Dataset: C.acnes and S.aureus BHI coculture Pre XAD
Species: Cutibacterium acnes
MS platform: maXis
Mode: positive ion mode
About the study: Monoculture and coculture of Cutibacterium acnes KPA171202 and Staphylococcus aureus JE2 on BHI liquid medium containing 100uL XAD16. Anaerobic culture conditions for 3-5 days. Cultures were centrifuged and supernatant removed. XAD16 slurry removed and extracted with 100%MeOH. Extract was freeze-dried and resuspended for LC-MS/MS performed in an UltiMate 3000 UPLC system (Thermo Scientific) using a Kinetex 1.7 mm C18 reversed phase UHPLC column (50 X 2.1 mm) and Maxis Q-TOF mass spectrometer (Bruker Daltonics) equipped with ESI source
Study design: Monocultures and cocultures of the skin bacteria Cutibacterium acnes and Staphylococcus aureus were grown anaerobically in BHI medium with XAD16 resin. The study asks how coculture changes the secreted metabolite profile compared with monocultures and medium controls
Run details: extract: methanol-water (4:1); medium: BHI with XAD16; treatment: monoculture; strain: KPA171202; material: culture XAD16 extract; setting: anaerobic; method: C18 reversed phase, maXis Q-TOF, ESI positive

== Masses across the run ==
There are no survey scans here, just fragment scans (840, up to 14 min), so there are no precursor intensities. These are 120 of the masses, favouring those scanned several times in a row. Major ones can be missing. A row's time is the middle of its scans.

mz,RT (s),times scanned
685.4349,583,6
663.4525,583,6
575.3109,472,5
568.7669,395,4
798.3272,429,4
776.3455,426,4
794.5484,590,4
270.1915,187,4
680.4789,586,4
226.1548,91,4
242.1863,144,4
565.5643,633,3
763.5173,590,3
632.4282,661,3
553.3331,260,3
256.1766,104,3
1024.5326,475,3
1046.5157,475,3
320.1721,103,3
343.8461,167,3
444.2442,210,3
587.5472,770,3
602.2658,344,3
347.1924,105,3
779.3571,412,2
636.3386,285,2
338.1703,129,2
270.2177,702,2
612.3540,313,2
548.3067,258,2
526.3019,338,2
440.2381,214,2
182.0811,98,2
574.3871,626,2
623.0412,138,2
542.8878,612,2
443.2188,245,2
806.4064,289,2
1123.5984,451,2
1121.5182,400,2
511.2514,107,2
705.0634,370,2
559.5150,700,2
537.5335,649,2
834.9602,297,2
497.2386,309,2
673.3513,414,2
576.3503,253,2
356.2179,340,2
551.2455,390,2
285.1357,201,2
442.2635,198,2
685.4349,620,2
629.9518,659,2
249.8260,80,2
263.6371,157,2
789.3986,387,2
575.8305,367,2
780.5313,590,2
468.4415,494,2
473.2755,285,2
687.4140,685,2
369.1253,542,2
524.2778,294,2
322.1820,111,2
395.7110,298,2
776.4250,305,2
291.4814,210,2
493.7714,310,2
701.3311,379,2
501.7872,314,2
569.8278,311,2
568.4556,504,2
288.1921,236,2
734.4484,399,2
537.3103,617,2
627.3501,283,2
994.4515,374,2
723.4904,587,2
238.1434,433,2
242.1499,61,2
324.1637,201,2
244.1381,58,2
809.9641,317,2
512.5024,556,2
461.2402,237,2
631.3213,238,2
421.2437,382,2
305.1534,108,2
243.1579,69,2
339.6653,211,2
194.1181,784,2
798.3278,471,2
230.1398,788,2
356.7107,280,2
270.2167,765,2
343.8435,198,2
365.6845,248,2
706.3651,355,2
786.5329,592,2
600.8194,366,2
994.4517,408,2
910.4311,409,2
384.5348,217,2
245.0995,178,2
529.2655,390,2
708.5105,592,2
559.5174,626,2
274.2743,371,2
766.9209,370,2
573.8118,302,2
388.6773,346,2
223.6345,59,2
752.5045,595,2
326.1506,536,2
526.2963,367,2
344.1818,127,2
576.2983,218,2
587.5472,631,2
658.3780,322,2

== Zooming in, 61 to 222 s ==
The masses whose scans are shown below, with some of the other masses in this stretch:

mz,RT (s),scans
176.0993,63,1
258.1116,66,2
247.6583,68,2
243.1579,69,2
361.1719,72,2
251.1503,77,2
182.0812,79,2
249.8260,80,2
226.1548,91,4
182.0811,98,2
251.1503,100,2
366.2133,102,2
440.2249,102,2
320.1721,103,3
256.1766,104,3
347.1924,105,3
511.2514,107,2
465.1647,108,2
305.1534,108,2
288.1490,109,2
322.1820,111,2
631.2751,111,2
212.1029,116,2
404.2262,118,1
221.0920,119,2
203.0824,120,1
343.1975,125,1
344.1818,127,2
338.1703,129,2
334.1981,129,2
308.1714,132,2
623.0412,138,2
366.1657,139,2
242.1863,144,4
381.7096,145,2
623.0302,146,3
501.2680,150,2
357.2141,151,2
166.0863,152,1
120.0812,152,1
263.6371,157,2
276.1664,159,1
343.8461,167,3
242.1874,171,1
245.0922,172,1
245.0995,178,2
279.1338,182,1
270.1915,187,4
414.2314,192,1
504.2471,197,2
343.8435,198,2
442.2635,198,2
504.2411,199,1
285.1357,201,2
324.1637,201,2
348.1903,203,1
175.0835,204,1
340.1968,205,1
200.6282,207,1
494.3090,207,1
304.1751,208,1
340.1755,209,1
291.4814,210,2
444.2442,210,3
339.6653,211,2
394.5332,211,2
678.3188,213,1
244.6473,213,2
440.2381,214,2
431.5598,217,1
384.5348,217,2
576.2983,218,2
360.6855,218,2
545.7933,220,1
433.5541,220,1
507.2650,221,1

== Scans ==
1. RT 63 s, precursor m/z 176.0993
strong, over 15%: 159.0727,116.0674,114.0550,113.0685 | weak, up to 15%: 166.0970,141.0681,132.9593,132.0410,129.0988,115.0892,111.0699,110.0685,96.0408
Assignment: Mass differences fit NH3 to 159.0727.

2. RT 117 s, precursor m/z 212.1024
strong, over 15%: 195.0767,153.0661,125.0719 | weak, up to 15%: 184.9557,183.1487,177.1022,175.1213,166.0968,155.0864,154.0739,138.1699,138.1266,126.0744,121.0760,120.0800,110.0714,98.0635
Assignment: C9H14N3O3+; most likely C9H13N3O3 as [M+H]+. No structure assigned. Estimated probability 0.89. Likely class: Carboxylic acids and derivatives.
Ranked candidates for C9H13N3O3 [M+H]+:
6% NC(=O)CC1NC(=O)C2CCCN2C1=O (in silico)
4% 2-amino-3-(4,6-dimethyl-2-oxopyrimidin-1-yl)propanoic acid, Cc1cc(C)n(CC(N)C(=O)O)c(=O)n1
90% not listed
Assigned peaks:
195.0767: C9H11N2O3+ (NH3 lost)
154.0739: C7H10N2O2+•
153.0661: C7H9N2O2+ (C2H5NO lost)
125.0719: C6H9N2O+ (C3H5NO2 lost)
120.0800: C8H10N+ (CH4N2O3 lost)
110.0714: C5H8N3+

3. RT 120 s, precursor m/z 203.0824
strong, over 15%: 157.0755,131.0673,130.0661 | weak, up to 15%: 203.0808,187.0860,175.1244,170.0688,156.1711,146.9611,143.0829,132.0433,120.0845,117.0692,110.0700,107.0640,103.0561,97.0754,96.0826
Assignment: C11H11N2O2+; most likely C11H10N2O2 as [M+H]+. No structure assigned. A better scan would help confirm this. Estimated probability 0.84.
Ranked candidates for C11H10N2O2 [M+H]+:
19% Vasicinone, O=c1c2ccccc2nc2n1CCC2O
81% not listed
Assigned peaks:
203.0808: C11H11N2O2+ precursor
157.0755: C10H9N2+ (CH2O2 lost)
130.0661: C9H8N+ (C2H3NO2 lost)
117.0692: C9H9+ (C2H2N2O2 lost)

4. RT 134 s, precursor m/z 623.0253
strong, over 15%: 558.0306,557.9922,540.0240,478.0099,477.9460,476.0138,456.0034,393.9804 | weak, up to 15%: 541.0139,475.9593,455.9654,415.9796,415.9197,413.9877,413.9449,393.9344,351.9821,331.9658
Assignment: Reads as inorganic or metal-containing ion. Estimated probability 0.65.

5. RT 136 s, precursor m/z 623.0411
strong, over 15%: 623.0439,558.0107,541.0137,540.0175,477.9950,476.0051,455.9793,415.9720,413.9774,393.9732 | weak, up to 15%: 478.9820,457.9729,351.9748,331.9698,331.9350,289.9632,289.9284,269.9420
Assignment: Reads as inorganic or metal-containing ion. Estimated probability 0.65.

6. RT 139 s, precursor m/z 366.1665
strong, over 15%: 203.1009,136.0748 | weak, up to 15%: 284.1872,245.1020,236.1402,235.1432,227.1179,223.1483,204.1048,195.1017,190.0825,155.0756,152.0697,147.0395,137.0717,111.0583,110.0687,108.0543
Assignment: C17H24N3O6+; most likely C17H23N3O6 as [M+H]+. No structure assigned.

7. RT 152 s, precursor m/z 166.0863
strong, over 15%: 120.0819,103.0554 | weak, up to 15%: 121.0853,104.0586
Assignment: C9H12NO2+; most likely C9H11NO2 as [M+H]+. No structure assigned. A better scan would help confirm this. Estimated probability 0.82.
Ranked candidates for C9H11NO2 [M+H]+:
39% Phenylalanine, NC(Cc1ccccc1)C(=O)O
3% Atrolactamide, CC(O)(C(N)=O)c1ccccc1
58% not listed
Assigned peaks:
120.0819: C8H10N+ (CH2O2 lost)

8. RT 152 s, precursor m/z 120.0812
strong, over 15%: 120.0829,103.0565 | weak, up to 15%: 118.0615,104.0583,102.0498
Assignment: Tentative composition C8H10N+. A better scan would help confirm this.

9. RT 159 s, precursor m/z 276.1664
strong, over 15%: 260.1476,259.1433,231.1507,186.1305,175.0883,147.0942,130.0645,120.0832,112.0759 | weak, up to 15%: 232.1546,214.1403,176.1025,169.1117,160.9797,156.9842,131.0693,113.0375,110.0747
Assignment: By mass alone: 112.0759 C6H10NO+.

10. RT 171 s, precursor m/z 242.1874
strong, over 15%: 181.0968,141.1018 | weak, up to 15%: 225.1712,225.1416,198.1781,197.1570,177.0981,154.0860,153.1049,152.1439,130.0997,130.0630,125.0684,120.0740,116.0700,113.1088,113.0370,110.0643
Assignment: By mass alone: 152.1439 C10H18N+, 116.0700 C5H10NO2+.

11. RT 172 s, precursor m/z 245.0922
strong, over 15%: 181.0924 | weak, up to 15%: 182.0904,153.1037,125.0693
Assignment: Tentative composition C13H13N2O3+. Much of the strong signal is not assigned to this ion.

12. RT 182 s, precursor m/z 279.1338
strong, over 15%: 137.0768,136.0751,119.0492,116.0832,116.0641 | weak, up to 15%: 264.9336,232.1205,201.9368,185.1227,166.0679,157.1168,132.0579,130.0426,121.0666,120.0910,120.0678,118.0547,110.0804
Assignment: C14H19N2O4+; most likely C14H18N2O4 as [M+H]+. No structure assigned. Estimated probability 0.90. Likely class: Carboxylic acids and derivatives. A better scan would help confirm this.
Assigned peaks:
136.0751: C8H10NO+
119.0492: C8H7O+

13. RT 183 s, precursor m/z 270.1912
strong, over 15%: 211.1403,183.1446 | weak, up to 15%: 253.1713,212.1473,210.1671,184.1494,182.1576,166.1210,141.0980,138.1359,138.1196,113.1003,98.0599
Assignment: Composition C12H24N5O2+; not identified further. A better scan would help confirm this. Much of the strong signal is not assigned to this ion.

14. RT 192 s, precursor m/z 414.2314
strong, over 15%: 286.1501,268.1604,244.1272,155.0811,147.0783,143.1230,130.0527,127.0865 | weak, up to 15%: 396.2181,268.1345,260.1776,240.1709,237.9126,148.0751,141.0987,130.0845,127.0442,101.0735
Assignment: No annotation.

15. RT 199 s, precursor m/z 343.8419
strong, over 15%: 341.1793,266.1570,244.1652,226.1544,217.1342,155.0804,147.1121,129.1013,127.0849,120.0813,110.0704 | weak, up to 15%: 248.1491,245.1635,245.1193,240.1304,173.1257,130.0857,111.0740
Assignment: By mass alone: 120.0813 C8H10N+.

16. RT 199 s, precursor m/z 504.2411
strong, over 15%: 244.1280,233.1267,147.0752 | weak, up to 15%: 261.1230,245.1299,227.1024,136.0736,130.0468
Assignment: Composition C24H34N5O7+; not identified further.

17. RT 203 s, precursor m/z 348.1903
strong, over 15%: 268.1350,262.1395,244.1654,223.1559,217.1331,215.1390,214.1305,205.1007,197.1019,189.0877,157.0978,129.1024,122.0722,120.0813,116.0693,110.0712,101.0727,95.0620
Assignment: By mass alone: 129.1024 C6H13N2O+, 120.0813 C8H10N+, 110.0712 C5H8N3+.

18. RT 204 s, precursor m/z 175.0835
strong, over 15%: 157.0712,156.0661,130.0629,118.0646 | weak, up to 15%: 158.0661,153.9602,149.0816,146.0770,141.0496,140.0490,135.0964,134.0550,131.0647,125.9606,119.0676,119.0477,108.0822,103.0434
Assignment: Mass differences fit CH3NO to 130.0629.

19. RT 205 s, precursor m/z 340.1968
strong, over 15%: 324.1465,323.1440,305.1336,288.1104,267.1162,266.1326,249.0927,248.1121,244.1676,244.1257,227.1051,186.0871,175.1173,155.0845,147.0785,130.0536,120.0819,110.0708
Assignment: By mass alone: 110.0708 C5H8N3+.

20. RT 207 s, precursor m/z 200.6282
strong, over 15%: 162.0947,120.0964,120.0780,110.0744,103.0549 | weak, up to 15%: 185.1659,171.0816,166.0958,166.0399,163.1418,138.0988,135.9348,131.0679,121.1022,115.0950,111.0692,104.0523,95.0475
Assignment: Unassigned.

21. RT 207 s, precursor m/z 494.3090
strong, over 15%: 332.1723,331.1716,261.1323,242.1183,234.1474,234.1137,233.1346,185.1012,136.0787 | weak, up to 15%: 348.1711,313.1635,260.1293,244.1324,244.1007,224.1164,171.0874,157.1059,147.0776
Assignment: By mass alone: 171.0874 C6H11N4O2+.

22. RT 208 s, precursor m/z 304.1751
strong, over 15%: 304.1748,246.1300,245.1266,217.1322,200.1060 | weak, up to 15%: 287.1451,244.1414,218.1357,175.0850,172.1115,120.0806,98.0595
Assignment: Likely N=C(N)NCCCC1NC(=O)C(Cc2ccccc2)NC1=O or a close isomer (C15H21N5O2, [M+H]+). Estimated probability 0.74. Likely class: Carboxylic acids and derivatives.
Assigned peaks:
304.1748: C15H22N5O2+ precursor
245.1266: C12H15N5O+•
217.1322: C11H15N5+•
200.1060: C11H12N4+•
175.0850: C8H9N5+•
172.1115: C12H14N+
120.0806: C8H10N+
98.0595: C5H8NO+

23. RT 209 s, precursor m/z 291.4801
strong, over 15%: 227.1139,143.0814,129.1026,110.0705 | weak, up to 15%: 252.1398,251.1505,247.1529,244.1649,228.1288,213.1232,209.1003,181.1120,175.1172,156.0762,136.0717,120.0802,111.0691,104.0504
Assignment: Not annotated.

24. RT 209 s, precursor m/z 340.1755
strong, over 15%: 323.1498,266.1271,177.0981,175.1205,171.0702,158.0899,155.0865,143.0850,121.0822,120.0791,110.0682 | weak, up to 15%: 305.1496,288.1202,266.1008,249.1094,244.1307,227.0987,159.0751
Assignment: Tentative composition C17H26NO6+.

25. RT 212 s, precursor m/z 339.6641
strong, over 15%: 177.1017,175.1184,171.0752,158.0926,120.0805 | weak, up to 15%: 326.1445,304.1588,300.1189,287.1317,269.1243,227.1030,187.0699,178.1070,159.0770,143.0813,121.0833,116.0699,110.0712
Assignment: By mass alone: 120.0805 C8H10N+.

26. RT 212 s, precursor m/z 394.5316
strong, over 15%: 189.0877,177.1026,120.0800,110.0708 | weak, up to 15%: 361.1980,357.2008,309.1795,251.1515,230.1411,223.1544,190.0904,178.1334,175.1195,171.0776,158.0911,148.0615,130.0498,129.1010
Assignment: By mass alone: 130.0498 C5H8NO3+, 110.0708 C5H8N3+.

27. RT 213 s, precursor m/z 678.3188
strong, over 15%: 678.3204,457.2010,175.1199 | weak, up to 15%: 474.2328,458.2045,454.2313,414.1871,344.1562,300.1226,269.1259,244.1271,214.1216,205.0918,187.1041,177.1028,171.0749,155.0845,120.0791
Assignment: Tentative composition C29H44N9O10+. A better scan would help confirm this. Estimated probability 0.77.
Assigned peaks:
678.3204: C29H44N9O10+ precursor
457.2010: C13H29N8O10+
300.1226: C17H18NO4+
214.1216: C12H14N4+•
177.1028: C10H13N2O+
175.1199: C6H15N4O2+

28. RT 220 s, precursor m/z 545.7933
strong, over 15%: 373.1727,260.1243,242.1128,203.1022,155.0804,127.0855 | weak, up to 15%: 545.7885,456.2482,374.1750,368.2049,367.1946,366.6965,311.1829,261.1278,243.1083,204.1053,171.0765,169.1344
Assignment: By mass alone: 171.0765 C7H11N2O3+, 169.1344 C9H17N2O+.

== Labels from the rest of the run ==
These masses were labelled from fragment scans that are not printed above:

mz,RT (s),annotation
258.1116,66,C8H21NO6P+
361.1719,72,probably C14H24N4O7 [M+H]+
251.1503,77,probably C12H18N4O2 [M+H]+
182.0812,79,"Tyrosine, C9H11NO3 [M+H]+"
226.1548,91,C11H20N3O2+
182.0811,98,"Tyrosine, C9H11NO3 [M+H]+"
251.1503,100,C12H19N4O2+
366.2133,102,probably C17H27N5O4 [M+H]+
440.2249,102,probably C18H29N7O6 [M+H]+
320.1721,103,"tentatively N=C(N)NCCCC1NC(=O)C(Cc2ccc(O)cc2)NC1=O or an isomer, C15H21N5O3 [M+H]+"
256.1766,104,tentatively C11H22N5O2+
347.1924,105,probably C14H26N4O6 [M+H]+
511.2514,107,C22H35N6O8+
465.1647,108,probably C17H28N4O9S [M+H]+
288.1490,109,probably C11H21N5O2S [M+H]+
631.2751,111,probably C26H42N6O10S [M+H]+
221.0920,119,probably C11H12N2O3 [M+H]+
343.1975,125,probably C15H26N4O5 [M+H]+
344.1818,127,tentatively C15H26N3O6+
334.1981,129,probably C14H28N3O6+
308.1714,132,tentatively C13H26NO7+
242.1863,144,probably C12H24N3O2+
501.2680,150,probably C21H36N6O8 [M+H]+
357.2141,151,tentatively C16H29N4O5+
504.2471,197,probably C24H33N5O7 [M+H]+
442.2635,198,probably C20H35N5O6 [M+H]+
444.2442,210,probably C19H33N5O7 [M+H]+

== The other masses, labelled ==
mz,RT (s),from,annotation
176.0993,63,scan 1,no label
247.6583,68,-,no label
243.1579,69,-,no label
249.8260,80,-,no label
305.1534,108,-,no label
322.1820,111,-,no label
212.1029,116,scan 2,probably C9H13N3O3 [M+H]+
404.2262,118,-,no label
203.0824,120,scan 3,probably C11H10N2O2 [M+H]+
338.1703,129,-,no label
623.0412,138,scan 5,probably an inorganic or metal-containing ion
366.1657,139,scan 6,probably C17H23N3O6 [M+H]+
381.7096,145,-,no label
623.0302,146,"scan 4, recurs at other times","probably an inorganic or metal-containing ion (perhaps background, or a peak's tail)"
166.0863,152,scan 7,probably C9H11NO2 [M+H]+
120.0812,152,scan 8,tentatively C8H10N+
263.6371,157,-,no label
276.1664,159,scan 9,no label
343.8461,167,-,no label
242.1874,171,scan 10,no label
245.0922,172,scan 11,tentatively C13H13N2O3+ (the spectrum may be mixed)
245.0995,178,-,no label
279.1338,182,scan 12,probably C14H18N2O4 [M+H]+
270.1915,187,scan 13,probably C12H24N5O2+ (the spectrum may be mixed)
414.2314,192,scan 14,no label
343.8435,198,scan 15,no label
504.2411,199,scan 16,probably C24H34N5O7+
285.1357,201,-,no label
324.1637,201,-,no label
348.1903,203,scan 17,no label
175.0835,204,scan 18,no label
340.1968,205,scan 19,no label
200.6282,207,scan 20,no label
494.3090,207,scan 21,no label
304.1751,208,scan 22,"likely N=C(N)NCCCC1NC(=O)C(Cc2ccccc2)NC1=O or an isomer, C15H21N5O2 [M+H]+"
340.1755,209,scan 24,tentatively C17H26NO6+
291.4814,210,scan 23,no label
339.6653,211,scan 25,no label
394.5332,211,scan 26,no label
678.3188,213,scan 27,tentatively C29H44N9O10+
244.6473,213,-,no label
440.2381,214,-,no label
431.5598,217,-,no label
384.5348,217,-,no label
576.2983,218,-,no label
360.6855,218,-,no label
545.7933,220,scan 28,no label
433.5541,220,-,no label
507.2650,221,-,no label